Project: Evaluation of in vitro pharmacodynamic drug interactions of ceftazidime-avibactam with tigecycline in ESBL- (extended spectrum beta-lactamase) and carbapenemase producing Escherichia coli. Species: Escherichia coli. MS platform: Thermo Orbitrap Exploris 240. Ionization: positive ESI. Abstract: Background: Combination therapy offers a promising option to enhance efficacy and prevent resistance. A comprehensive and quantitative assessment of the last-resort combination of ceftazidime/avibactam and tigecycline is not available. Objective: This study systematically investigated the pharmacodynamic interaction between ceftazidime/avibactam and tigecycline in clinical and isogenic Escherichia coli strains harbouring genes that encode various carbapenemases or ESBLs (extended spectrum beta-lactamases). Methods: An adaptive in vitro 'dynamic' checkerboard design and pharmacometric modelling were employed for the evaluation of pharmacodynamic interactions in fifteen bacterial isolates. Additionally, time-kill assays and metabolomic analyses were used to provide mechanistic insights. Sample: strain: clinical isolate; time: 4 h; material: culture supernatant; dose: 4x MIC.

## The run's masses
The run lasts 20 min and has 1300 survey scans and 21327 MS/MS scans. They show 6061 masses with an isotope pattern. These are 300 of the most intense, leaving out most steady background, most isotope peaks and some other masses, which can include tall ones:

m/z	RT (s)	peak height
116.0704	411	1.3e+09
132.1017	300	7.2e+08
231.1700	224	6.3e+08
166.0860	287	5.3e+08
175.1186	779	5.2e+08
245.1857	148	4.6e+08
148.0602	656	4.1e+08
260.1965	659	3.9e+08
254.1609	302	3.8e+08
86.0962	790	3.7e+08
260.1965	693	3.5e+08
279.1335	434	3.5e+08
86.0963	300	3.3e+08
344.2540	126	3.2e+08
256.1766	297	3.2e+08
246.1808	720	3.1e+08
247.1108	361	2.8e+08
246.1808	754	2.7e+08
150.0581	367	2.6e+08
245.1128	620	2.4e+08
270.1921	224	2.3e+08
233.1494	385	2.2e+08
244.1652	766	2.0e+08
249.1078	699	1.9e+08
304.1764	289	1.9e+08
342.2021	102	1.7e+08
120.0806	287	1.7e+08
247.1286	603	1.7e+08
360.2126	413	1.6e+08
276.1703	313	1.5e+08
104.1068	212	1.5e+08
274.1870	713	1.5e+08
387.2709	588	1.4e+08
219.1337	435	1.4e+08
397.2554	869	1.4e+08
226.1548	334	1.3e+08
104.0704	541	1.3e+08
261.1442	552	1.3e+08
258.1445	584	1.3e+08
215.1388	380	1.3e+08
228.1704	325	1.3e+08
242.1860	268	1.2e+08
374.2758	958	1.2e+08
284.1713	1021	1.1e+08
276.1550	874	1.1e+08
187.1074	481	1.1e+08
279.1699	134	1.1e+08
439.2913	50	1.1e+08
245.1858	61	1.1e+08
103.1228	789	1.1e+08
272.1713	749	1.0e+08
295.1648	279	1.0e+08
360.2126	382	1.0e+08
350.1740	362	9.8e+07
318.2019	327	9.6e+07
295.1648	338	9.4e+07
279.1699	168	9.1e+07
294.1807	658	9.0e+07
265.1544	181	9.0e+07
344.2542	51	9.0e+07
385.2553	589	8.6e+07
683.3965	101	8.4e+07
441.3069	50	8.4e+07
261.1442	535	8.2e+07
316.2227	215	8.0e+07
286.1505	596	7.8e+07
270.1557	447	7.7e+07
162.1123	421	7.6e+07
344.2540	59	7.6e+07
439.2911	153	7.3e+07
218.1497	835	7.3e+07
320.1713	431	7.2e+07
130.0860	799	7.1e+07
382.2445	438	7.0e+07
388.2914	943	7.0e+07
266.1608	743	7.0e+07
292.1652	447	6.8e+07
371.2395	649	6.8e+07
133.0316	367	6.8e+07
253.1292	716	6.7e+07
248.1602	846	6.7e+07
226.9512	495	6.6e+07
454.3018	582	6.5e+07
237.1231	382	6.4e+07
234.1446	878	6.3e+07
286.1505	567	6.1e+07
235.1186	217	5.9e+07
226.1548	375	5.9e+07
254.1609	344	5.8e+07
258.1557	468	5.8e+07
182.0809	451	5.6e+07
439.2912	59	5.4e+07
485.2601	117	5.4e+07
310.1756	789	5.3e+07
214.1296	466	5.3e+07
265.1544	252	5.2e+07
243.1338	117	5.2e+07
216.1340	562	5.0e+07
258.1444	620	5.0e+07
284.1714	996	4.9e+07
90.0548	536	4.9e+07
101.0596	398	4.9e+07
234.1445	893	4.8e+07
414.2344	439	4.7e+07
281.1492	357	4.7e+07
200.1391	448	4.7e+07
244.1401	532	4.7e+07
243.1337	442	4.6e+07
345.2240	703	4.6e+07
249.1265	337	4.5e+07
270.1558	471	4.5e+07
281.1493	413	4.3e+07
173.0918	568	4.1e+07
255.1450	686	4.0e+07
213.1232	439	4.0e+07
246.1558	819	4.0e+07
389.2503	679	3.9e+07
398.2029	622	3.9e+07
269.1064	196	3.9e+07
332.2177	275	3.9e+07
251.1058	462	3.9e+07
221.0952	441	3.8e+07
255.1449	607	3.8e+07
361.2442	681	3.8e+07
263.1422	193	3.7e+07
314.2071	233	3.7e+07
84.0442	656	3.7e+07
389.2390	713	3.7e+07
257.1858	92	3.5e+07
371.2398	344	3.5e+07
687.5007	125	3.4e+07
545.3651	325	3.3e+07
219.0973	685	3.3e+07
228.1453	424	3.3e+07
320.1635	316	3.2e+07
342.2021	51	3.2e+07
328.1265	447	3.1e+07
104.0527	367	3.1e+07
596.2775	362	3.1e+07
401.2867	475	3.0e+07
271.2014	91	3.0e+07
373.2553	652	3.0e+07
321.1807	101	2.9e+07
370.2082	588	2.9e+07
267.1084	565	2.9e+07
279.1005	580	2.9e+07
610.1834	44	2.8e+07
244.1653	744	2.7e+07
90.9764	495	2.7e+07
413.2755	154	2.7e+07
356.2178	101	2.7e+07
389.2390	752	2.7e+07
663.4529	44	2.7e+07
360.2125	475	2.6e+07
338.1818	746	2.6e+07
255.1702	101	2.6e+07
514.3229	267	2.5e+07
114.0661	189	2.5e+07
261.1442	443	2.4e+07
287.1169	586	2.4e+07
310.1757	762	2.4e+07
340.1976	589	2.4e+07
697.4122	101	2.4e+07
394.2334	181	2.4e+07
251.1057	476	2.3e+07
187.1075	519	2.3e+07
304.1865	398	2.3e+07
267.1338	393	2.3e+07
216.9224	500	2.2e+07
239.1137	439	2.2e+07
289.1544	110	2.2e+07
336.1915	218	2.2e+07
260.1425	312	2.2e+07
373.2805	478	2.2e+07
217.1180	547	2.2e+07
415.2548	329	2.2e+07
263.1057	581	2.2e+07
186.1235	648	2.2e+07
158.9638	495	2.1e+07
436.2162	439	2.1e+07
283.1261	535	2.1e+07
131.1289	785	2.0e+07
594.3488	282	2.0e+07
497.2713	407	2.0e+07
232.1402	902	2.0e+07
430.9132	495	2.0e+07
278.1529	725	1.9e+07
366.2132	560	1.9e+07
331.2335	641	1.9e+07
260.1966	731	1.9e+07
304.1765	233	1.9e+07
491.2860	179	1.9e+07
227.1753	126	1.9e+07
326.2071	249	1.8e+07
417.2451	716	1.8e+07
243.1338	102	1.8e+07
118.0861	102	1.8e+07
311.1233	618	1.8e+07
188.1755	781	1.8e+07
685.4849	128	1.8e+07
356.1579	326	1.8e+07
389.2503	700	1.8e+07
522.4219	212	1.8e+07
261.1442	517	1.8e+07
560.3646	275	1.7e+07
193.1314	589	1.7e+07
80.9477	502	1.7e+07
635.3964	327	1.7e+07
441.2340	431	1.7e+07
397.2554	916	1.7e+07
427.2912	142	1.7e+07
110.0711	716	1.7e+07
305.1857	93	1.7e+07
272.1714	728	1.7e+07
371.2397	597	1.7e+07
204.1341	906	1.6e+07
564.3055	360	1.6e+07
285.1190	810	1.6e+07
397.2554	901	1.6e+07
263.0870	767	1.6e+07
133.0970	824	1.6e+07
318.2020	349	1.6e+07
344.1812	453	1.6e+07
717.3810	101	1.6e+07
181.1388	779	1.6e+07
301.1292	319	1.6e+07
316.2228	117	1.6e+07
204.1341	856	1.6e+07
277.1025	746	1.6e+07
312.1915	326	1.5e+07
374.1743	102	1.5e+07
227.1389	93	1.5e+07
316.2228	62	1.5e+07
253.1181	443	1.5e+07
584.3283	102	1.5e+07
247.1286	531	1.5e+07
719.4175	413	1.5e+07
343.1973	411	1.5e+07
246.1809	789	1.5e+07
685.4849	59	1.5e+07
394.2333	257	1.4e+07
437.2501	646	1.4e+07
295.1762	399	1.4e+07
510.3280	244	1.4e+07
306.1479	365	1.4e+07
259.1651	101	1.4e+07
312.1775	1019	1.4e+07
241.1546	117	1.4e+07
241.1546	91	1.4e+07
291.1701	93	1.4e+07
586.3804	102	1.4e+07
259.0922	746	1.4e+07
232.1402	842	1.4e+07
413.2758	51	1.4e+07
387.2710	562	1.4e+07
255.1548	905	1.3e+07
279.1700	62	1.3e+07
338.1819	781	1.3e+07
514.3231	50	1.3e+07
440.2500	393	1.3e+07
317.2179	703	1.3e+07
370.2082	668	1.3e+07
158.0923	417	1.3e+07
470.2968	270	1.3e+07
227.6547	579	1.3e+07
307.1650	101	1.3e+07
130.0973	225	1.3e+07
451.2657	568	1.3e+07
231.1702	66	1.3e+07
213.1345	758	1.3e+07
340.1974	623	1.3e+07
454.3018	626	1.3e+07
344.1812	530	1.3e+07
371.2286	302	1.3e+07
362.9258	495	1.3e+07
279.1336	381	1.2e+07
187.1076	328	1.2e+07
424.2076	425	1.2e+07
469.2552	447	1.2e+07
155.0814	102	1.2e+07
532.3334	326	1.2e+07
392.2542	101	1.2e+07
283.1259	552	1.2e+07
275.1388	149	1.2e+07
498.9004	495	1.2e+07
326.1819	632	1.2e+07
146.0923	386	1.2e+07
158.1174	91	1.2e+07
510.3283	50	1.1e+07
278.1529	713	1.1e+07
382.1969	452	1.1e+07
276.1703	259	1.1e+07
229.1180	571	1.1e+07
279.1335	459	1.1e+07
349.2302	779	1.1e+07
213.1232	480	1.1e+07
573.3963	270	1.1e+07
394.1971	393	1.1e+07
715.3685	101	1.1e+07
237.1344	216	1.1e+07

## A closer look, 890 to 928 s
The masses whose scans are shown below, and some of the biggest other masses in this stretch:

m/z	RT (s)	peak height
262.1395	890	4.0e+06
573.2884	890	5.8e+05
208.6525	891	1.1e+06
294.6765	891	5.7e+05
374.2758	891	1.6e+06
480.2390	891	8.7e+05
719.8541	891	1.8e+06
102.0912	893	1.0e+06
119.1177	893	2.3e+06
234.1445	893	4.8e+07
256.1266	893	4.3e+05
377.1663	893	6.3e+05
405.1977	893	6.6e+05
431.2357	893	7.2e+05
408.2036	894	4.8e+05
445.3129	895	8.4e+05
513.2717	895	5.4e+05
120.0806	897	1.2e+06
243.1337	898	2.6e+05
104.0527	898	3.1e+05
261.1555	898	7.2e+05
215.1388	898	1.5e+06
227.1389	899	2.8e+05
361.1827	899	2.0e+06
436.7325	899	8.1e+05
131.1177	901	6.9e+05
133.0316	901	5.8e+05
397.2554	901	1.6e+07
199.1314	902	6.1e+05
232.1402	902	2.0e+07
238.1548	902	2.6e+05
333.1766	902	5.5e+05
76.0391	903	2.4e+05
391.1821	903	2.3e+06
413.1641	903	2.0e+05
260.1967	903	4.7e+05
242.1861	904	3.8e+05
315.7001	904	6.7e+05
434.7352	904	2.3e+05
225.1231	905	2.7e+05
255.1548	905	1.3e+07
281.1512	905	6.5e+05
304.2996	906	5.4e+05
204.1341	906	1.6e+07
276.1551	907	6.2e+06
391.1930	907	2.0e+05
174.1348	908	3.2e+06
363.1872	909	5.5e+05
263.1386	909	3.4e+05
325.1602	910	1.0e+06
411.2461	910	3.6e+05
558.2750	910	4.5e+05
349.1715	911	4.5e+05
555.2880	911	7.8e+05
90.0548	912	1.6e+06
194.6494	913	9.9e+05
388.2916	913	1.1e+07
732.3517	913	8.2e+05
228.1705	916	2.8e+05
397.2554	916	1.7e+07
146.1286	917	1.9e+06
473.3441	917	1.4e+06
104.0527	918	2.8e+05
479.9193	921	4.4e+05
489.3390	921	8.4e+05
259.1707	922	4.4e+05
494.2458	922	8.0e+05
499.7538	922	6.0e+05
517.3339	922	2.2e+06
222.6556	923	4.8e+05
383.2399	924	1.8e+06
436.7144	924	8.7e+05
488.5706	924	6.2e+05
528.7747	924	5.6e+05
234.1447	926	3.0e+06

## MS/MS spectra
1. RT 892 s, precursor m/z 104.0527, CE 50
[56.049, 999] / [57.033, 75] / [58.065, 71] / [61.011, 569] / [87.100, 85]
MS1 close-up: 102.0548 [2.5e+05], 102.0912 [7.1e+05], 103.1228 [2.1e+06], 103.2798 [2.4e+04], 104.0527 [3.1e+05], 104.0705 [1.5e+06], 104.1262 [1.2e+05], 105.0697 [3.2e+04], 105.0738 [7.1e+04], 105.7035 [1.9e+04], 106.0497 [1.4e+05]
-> Composition C4H10NS+; not identified further. Possibly formed in the source.
Fragment ions:
  61.011: C2H5S+ loss of C2H5N
  58.065: C3H8N+ loss of CH2S
  56.049: C3H6N+ loss of CH4S

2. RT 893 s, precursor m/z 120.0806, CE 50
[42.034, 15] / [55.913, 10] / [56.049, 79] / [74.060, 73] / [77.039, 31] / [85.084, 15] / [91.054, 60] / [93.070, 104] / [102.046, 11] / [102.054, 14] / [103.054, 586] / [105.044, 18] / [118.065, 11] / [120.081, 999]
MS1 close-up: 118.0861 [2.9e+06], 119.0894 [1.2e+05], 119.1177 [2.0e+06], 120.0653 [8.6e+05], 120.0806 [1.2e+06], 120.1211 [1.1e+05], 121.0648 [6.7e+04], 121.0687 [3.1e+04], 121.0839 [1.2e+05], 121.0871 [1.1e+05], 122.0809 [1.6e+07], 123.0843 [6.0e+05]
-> Composition C8H10N+; not identified further. Possibly formed in the source.
Fragment ions:
  120.081: precursor
  103.054: C8H7+ loss of NH3
  93.070: C7H9+ loss of HCN
  91.054: C7H7+ loss of CH3N
  77.039: C6H5+ loss of C2H5N
  56.049: C3H6N+ loss of C5H4

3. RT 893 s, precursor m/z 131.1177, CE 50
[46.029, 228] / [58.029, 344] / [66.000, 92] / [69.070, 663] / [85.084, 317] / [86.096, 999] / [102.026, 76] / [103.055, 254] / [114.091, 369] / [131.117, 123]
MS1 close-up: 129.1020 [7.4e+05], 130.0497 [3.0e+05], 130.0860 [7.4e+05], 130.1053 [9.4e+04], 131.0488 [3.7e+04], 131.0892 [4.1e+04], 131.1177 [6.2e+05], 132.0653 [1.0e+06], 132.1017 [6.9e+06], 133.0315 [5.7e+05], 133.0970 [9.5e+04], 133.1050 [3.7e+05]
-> Ion C6H15N2O+, likely [M+H]+ of C6H14N2O; structure open. Class: Carboxylic acids and derivatives.
Fragment ions:
  131.117: precursor
  114.091: C6H12NO+ loss of NH3
  86.096: C5H12N+ loss of CH3NO
  69.070: C5H9+ loss of CH6N2O
  58.029: C2H4NO+ loss of C4H11N
  46.029: CH4NO+ loss of C5H11N
Ranked candidates for C6H14N2O [M+H]+:
  N-(5-aminopentyl)formamide, NCCCCCNC=O (45%)
  not listed (55%)

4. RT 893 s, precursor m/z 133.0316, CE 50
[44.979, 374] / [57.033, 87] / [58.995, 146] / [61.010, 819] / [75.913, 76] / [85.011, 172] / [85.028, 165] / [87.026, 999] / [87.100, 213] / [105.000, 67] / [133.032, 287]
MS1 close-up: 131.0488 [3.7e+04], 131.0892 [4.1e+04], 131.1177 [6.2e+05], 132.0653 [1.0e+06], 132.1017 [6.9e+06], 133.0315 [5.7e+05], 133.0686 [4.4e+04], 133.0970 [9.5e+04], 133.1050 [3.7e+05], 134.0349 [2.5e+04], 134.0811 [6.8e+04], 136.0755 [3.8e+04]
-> Composition C5H9O2S+; not identified further.
Fragment ions:
  133.032: precursor
  105.000: C3H5O2S+ loss of C2H4
  87.026: C4H7S+ loss of CH2O2
  85.028: C4H5O2+ loss of CH4S
  85.011: C4H5S+ loss of CH4O2
  61.010: C2H5S+ loss of C3H4O2
  58.995: C2H3S+ loss of C3H6O2
  57.033: C3H5O+ loss of C2H4OS
  44.979: CHS+ loss of C4H8O2

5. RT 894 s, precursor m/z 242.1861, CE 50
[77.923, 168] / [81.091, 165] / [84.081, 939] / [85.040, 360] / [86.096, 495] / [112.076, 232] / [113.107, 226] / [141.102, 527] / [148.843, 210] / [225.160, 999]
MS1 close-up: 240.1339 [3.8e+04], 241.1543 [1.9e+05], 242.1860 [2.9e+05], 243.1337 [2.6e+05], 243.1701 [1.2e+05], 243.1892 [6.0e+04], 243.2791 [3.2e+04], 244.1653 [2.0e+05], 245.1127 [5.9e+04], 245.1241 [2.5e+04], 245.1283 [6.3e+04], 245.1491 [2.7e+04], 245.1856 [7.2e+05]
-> Ion C12H24N3O2+, likely [M+H]+ of C12H23N3O2; structure open.
Fragment ions:
  225.160: C12H21N2O2+ loss of NH3
  141.102: C7H13N2O+
  113.107: C6H13N2+
  112.076: C6H10NO+
  86.096: C5H12N+
  85.040: C3H5N2O+
  84.081: C5H10N+
Ranked candidates for C12H23N3O2 [M+H]+:
  3-(4-aminobutyl)-6-(2-methylpropyl)piperazine-2,5-dione, CC(C)CC1NC(=O)C(CCCCN)NC1=O (34%)
  3-(4-aminobutyl)-6-[(2S)-butan-2-yl]piperazine-2,5-dione, CCC(C)C1NC(=O)C(CCCCN)NC1=O (in silico) (12%)
  not listed (54%)

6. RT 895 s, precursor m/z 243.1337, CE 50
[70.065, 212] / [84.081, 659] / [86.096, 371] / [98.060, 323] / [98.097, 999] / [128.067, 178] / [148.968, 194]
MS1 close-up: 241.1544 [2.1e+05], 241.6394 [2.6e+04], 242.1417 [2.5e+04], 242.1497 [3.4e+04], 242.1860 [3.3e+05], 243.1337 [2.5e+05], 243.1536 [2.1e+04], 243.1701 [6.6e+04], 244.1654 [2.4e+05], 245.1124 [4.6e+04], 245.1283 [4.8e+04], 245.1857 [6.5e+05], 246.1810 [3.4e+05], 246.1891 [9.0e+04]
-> Composition C11H19N2O4+; not identified further.
Fragment ions:
  98.097: C6H12N+
  98.060: C5H8NO+
  86.096: C5H12N+
  84.081: C5H10N+
  70.065: C4H8N+

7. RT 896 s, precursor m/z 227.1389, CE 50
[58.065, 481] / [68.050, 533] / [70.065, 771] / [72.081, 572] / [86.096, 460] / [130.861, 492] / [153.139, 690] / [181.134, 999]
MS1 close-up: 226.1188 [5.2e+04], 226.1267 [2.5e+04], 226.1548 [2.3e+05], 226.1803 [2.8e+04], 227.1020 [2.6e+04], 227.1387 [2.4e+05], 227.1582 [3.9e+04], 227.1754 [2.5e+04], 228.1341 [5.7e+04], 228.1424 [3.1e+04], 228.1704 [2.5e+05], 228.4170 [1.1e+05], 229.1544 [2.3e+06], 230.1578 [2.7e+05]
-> Ion C11H19N2O3+, likely [M+H]+ of C11H18N2O3; structure open. Class: Carboxylic acids and derivatives.
Fragment ions:
  181.134: C10H17N2O+ loss of CH2O2
  153.139: C9H17N2+ loss of C2H2O3
  86.096: C5H12N+
  72.081: C4H10N+
  70.065: C4H8N+
  68.050: C4H6N+
  58.065: C3H8N+
Ranked candidates for C11H18N2O3 [M+H]+:
  cyclo(L-Leu-L-4-Hyp), CC(C)CC1NC(=O)C2CC(O)CN2C1=O (12%)
  CC(C)CC1NC(=O)C2C(O)CCN2C1=O (10%)
  CCC(C)C1NC(=O)C2C(O)CCN2C1=O (7%)
  CCC(C)C1NC(=O)C2CCC(O)N2C1=O (4%)
  Staphyloamide A, CCC(C)C1NC(=O)C2(O)CCCN2C1=O (4%)
  not listed (63%)

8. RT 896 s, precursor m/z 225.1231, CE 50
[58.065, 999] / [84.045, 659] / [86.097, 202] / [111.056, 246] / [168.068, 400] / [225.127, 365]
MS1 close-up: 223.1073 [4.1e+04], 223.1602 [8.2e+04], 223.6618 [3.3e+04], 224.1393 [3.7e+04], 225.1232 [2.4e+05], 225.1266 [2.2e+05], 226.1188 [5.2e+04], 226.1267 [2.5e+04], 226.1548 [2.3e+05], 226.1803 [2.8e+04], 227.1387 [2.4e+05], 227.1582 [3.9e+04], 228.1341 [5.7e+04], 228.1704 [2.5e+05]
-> Composition C11H17N2O3+; not identified further.
Fragment ions:
  111.056: C5H7N2O+
  86.097: C5H12N+
  84.045: C4H6NO+
  58.065: C3H8N+

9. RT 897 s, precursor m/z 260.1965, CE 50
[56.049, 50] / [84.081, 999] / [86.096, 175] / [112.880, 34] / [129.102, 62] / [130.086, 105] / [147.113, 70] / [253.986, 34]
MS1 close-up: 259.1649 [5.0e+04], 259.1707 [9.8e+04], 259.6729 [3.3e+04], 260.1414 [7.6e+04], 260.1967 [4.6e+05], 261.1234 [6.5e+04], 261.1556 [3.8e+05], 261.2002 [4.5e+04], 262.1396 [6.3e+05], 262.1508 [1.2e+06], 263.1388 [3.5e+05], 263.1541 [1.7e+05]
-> Putatively H-Lys-Leu-OH (C12H25N3O3, [M+H]+): CC(C)CC(NC(=O)C(N)CCCCN)C(=O)O The isomer Lysyl-Isoleucine (CCC(C)C(NC(=O)C(N)CCCCN)C(=O)O) fits about as well.
Fragment ions:
  147.113: C6H15N2O2+
  130.086: C6H12NO2+
  129.102: C6H13N2O+
  86.096: C5H12N+
  84.081: C5H10N+
  56.049: C3H6N+

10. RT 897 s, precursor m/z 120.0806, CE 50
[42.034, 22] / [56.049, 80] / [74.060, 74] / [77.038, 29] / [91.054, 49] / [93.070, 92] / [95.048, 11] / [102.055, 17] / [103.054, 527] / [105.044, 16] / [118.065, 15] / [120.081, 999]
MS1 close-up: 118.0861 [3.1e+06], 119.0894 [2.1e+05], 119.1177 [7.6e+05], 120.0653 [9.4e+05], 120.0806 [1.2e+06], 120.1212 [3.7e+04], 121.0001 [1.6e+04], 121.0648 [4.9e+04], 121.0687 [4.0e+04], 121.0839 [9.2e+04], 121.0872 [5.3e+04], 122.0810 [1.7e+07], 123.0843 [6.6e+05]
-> Composition C8H10N+; not identified further. Possibly formed in the source.
Fragment ions:
  120.081: precursor
  103.054: C8H7+ loss of NH3
  93.070: C7H9+ loss of HCN
  91.054: C7H7+ loss of CH3N
  77.038: C6H5+ loss of C2H5N
  56.049: C3H6N+ loss of C5H4
  42.034: C2H4N+ loss of C6H6

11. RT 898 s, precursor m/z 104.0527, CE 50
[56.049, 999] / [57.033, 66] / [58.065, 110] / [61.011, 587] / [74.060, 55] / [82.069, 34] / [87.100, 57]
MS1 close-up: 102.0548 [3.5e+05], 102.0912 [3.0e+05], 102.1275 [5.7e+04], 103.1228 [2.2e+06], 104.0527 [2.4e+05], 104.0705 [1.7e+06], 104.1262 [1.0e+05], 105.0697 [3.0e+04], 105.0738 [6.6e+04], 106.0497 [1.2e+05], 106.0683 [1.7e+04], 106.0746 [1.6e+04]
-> Composition C4H10NS+; not identified further. Possibly formed in the source.
Fragment ions:
  61.011: C2H5S+ loss of C2H5N
  58.065: C3H8N+ loss of CH2S
  56.049: C3H6N+ loss of CH4S

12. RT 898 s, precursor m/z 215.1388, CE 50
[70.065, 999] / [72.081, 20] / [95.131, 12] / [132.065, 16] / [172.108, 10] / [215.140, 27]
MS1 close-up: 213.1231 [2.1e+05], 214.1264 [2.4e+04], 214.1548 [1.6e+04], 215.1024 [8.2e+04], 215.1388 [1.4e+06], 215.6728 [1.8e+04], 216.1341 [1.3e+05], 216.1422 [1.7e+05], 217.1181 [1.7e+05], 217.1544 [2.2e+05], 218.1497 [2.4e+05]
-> Ion C10H19N2O3+, likely [M+H]+ of C10H18N2O3; structure open. Class: Carboxylic acids and derivatives.
Fragment ions:
  215.140: precursor
  70.065: C4H8N+
Ranked candidates for C10H18N2O3 [M+H]+:
  H-Pro-Val-OH, CC(C)C(NC(=O)C1CCCN1)C(=O)O (17%)
  not listed (83%)

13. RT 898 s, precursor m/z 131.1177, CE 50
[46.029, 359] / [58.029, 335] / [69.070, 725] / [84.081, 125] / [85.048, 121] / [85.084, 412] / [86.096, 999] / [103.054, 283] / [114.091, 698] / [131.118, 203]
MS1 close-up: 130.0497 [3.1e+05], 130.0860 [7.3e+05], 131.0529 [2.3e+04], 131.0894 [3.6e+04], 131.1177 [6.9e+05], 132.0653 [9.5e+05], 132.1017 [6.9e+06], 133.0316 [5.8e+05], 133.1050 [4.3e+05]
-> Ion C6H15N2O+, likely [M+H]+ of C6H14N2O; structure open. Class: Carboxylic acids and derivatives.
Fragment ions:
  131.118: precursor
  114.091: C6H12NO+ loss of NH3
  86.096: C5H12N+ loss of CH3NO
  84.081: C5H10N+ loss of CH5NO
  69.070: C5H9+ loss of CH6N2O
  58.029: C2H4NO+ loss of C4H11N
  46.029: CH4NO+ loss of C5H11N
Ranked candidates for C6H14N2O [M+H]+:
  N-(5-aminopentyl)formamide, NCCCCCNC=O (45%)
  not listed (55%)

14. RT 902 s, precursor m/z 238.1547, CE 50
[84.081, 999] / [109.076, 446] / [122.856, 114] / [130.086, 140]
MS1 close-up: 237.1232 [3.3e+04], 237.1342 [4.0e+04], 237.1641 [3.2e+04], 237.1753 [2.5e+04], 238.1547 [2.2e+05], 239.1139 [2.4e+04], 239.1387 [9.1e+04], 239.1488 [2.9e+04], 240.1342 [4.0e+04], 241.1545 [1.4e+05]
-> Ion C12H20N3O2+, likely [M+H]+ of C12H19N3O2; structure open.
Fragment ions:
  130.086: C6H12NO2+
  109.076: C6H9N2+
  84.081: C5H10N+

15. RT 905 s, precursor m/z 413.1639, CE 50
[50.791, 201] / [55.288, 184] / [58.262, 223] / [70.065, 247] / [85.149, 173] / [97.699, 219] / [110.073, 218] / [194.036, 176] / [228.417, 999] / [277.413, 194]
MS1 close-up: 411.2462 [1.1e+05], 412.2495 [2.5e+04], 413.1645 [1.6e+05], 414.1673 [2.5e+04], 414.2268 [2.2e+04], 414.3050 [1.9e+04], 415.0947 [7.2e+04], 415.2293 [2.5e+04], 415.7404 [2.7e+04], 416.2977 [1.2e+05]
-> Composition C15H26N4NaO8+; not identified further. This ion alone may not settle the call. Much of the strong signal is not assigned to this ion.

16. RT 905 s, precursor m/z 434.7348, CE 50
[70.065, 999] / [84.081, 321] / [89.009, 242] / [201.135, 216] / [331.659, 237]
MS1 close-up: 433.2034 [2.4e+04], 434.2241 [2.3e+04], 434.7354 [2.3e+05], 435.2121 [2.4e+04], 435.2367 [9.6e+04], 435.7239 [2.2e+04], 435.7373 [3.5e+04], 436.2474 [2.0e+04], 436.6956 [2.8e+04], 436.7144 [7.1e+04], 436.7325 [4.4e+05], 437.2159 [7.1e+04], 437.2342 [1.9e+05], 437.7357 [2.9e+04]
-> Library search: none. Formula: undetermined. Fragments with one fitting formula: 84.081 C5H10N+, 70.065 C4H8N+. Often a marker: 84.081 (lysine or pipecolate immonium), 70.065 (proline immonium); isomers are possible.

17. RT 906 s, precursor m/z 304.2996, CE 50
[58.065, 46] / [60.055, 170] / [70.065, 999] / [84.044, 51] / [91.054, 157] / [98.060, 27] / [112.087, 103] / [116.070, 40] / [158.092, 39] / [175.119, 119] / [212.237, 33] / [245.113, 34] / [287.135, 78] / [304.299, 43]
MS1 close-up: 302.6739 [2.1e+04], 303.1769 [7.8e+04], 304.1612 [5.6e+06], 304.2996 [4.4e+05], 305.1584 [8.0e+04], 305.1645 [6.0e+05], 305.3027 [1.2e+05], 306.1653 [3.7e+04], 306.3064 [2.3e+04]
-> Tentatively Benzododecinium, CCCCCCCCCCCC[N+](C)(C)Cc1ccccc1 or a related isomer (C21H38N, [M]+). The spectrum may be mixed.
Fragment ions:
  304.299: precursor
  91.054: C7H7+
  70.065: C4H8N+
  58.065: C3H8N+

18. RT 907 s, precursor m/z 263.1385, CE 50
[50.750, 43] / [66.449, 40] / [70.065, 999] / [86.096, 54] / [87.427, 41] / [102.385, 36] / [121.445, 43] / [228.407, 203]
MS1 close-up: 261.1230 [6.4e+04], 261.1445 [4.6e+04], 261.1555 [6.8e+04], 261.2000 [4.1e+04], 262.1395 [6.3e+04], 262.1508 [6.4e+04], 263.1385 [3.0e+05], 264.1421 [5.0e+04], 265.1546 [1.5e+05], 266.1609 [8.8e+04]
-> Ion C14H19N2O3+, likely [M+H]+ of C14H18N2O3; structure open.
Fragment ions:
  86.096: C5H12N+
  70.065: C4H8N+
Ranked candidates for C14H18N2O3 [M+H]+:
  Prolylyphenylalanine, O=C(O)C(Cc1ccccc1)NC(=O)C1CCCN1 (30%)
  not listed (70%)

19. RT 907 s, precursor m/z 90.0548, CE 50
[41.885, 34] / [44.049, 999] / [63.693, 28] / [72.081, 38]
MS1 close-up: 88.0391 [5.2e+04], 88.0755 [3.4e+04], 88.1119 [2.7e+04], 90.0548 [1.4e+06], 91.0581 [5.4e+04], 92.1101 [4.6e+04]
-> [M+H]+ of C3H7NO2; best candidate, uncertain: Alanine, CC(N)C(=O)O. Class: Carboxylic acids and derivatives.
Fragment ions:
  44.049: C2H6N+ loss of CH2O2
Ranked candidates for C3H7NO2 [M+H]+:
  Alanine, CC(N)C(=O)O (51%)
  Sarcosine, CNCC(=O)O (13%)
  not listed (36%)

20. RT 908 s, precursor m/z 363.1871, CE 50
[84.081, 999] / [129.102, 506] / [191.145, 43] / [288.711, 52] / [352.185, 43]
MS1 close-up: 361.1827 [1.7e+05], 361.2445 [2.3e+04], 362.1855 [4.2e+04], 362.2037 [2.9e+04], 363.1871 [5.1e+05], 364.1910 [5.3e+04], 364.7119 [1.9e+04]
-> Ion formula probably C14H27N4O7+.
Fragment ions:
  129.102: C6H13N2O+
  84.081: C5H10N+
Ranked candidates for C14H26N4O7 [M+H]+:
  Lys-Ser-Glu, NCCCCC(N)C(=O)NC(CO)C(=O)NC(CCC(=O)O)C(=O)O (28%)
  Lys-Asp-Thr, CC(O)C(NC(=O)C(CC(=O)O)NC(=O)C(N)CCCCN)C(=O)O (4%)
  Glu-Lys-Ser, NCCCCC(NC(=O)C(N)CCC(=O)O)C(=O)NC(CO)C(=O)O (4%)
  Thr-Lys-Asp, CC(O)C(N)C(=O)NC(CCCCN)C(=O)NC(CC(=O)O)C(=O)O (4%)
  not listed (60%)

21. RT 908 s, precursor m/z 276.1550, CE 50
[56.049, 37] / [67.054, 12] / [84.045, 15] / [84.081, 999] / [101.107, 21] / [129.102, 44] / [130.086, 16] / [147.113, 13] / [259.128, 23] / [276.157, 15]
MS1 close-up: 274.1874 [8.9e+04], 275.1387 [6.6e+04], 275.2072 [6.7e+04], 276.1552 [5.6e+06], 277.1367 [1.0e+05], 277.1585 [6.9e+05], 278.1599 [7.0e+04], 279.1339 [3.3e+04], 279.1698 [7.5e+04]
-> Tentatively lysylglutamic acid, NCCCCC(N)C(=O)NC(CCC(=O)O)C(=O)O or a related isomer (C11H21N3O5, [M+H]+). Class: Carboxylic acids and derivatives.
Fragment ions:
  276.157: precursor
  129.102: C6H13N2O+
  84.081: C5H10N+

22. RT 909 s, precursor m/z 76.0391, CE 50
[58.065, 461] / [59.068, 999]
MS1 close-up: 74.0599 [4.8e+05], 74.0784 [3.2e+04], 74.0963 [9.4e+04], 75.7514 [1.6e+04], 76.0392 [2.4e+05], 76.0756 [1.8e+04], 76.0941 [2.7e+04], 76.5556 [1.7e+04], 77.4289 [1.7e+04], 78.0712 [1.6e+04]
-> Ion formula probably C2H6NO2+. Much of the strong signal is not assigned to this ion.

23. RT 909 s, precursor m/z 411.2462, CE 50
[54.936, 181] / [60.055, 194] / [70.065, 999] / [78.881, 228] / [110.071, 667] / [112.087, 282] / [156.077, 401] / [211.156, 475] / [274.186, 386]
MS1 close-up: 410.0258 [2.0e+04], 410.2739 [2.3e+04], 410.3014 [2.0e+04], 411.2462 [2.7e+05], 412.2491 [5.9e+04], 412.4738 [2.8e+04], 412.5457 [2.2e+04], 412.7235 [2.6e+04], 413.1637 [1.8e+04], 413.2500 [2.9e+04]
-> Tentatively CC(C)C(NC(=O)C(N)CCCN=C(N)N)C(=O)NC(Cc1cnc[nH]1)C(=O)O or a related isomer (C17H30N8O4, [M+H]+). Class: Polypeptides.
Fragment ions:
  211.156: C10H19N4O+
  156.077: C6H10N3O2+
  112.087: C5H10N3+
  110.071: C5H8N3+
  70.065: C4H8N+

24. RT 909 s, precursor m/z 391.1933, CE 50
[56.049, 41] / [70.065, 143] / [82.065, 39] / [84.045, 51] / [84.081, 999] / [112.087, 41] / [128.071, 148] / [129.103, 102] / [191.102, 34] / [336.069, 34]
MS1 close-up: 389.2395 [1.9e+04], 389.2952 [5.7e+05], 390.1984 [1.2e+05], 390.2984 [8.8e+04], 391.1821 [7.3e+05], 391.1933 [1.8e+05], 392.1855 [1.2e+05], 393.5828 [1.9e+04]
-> Ion formula probably C14H27N6O7+. The spectrum may be mixed.
Fragment ions:
  129.103: C6H13N2O+
  128.071: C6H10NO2+
  112.087: C5H10N3+
  84.081: C5H10N+
  84.045: C4H6NO+
  70.065: C4H8N+
  56.049: C3H6N+

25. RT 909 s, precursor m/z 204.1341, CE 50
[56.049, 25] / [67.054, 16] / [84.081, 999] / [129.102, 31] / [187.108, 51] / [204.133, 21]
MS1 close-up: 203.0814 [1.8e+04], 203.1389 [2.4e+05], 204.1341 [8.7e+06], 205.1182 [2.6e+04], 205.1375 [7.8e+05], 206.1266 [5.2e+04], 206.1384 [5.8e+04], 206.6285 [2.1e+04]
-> Tentatively lysylglycine, NCCCCC(N)C(=O)NCC(=O)O or a related isomer (C8H17N3O3, [M+H]+). Class: Carboxylic acids and derivatives.
Fragment ions:
  204.133: precursor
  187.108: C8H15N2O3+ loss of NH3
  84.081: C5H10N+

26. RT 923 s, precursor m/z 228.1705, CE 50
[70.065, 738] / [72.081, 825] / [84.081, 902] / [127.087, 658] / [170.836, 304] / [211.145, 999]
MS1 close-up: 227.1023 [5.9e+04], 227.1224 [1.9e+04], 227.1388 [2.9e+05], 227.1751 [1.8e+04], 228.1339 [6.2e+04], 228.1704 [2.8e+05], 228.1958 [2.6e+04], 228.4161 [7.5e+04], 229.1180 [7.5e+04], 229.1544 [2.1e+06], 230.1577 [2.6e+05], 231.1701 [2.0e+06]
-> Composition C11H22N3O2+; not identified further.
Fragment ions:
  211.145: C11H19N2O2+ loss of NH3
  127.087: C6H11N2O+
  84.081: C5H10N+
  72.081: C4H10N+
  70.065: C4H8N+

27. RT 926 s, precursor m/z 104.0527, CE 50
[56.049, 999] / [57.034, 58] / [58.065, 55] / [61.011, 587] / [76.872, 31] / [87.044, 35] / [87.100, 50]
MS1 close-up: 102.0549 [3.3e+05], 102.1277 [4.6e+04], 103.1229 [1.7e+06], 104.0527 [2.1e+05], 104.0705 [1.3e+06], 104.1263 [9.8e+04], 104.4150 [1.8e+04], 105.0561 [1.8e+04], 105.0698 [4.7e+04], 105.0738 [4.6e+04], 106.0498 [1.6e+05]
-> Composition C4H10NS+; not identified further. Possibly formed in the source.
Fragment ions:
  61.011: C2H5S+ loss of C2H5N
  58.065: C3H8N+ loss of CH2S
  56.049: C3H6N+ loss of CH4S

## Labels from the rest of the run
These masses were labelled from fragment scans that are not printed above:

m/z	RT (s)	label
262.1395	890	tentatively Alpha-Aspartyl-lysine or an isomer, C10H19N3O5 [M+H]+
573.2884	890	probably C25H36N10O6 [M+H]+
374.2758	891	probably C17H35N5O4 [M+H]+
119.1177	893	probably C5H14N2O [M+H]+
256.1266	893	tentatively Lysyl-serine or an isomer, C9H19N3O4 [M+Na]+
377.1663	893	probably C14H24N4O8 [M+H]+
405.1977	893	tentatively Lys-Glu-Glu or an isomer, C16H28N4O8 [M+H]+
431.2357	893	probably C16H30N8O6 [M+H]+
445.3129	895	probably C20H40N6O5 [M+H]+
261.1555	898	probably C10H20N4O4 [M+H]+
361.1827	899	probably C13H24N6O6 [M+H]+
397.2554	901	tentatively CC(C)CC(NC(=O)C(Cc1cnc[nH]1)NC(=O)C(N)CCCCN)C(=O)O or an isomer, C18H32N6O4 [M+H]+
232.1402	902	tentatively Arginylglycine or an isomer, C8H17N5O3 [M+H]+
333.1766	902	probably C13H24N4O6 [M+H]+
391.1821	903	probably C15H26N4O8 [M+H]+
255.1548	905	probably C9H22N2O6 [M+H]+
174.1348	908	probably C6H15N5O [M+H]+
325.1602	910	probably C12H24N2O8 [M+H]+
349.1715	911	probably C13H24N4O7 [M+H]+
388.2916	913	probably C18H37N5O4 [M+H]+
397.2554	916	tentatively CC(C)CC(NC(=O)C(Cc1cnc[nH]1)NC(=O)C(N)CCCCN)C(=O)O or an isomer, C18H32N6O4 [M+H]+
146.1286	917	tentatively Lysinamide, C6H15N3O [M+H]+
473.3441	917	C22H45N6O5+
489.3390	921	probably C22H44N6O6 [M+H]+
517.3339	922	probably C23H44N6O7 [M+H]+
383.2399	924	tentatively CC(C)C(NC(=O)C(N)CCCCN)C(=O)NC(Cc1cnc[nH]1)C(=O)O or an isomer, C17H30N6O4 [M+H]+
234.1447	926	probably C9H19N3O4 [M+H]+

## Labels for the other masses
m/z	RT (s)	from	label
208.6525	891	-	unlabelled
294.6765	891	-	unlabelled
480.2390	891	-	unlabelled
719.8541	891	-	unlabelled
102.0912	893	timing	probably [M+H-NH3]+ of the molecule that gives 119.1177 (C5H14N2O)
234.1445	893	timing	probably [M+H]+ of the molecule that gives 256.1266 (tentatively Lysyl-serine or an isomer)
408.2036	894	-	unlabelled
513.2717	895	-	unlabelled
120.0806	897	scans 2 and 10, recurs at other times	C8H10N+ (perhaps background, or a peak's tail)
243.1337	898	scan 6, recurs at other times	C11H19N2O4+ (perhaps background, or a peak's tail)
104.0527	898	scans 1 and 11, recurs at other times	C4H10NS+ (perhaps background, or a peak's tail)
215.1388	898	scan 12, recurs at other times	probably C10H18N2O3 [M+H]+ (perhaps background, or a peak's tail)
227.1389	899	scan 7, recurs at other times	probably C11H18N2O3 [M+H]+ (perhaps background, or a peak's tail)
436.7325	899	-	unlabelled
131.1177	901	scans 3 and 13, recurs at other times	probably C6H14N2O [M+H]+ (perhaps background, or a peak's tail)
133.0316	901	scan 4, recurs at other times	C5H9O2S+ (perhaps background, or a peak's tail)
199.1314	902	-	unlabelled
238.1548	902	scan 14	probably C12H19N3O2 [M+H]+
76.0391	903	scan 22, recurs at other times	tentatively C2H6NO2+ (the spectrum may be mixed) (perhaps background, or a peak's tail)
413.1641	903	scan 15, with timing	probably [M+Na]+ of the molecule that gives 391.1821 (C15H26N4O8)
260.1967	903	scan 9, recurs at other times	putatively H-Lys-Leu-OH or an isomer, C12H25N3O3 [M+H]+ (perhaps background, or a peak's tail)
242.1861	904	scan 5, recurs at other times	probably C12H23N3O2 [M+H]+ (perhaps background, or a peak's tail)
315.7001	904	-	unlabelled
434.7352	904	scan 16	unlabelled
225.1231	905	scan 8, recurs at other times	C11H17N2O3+ (perhaps background, or a peak's tail)
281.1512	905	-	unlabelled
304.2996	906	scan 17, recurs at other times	tentatively Benzododecinium or an isomer, C21H38N [M]+ (the spectrum may be mixed), usually a lab contaminant (perhaps background, or a peak's tail)
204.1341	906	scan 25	tentatively lysylglycine or an isomer, C8H17N3O3 [M+H]+
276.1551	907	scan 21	tentatively lysylglutamic acid or an isomer, C11H21N3O5 [M+H]+
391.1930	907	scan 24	tentatively C14H27N6O7+ (the spectrum may be mixed)
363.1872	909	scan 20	tentatively C14H27N4O7+
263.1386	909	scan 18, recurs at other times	probably C14H18N2O3 [M+H]+ (perhaps background, or a peak's tail)
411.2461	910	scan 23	tentatively CC(C)C(NC(=O)C(N)CCCN=C(N)N)C(=O)NC(Cc1cnc[nH]1)C(=O)O or an isomer, C17H30N8O4 [M+H]+
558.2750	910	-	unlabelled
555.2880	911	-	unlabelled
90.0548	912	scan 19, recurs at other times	tentatively Alanine, C3H7NO2 [M+H]+ (perhaps background, or a peak's tail)
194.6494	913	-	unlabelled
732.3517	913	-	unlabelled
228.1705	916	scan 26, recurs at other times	C11H22N3O2+ (perhaps background, or a peak's tail)
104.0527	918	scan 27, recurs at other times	C4H10NS+ (perhaps background, or a peak's tail)
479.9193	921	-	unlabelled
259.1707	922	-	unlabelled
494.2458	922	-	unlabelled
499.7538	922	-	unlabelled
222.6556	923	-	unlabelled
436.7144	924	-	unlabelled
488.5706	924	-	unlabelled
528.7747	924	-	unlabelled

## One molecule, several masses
- At 893 s, 2 masses probably come from one molecule, tentatively Lysyl-serine or an isomer (C9H19N3O4): 256.1266 [M+Na]+ and 234.1445 [M+H]+.
- At 893 s, 2 masses probably come from one molecule, C5H14N2O: 119.1177 [M+H]+ and 102.0912 [M+H-NH3]+.
- At 903 s, 2 masses probably come from one molecule, C15H26N4O8: 391.1821 [M+H]+ and 413.1641 [M+Na]+.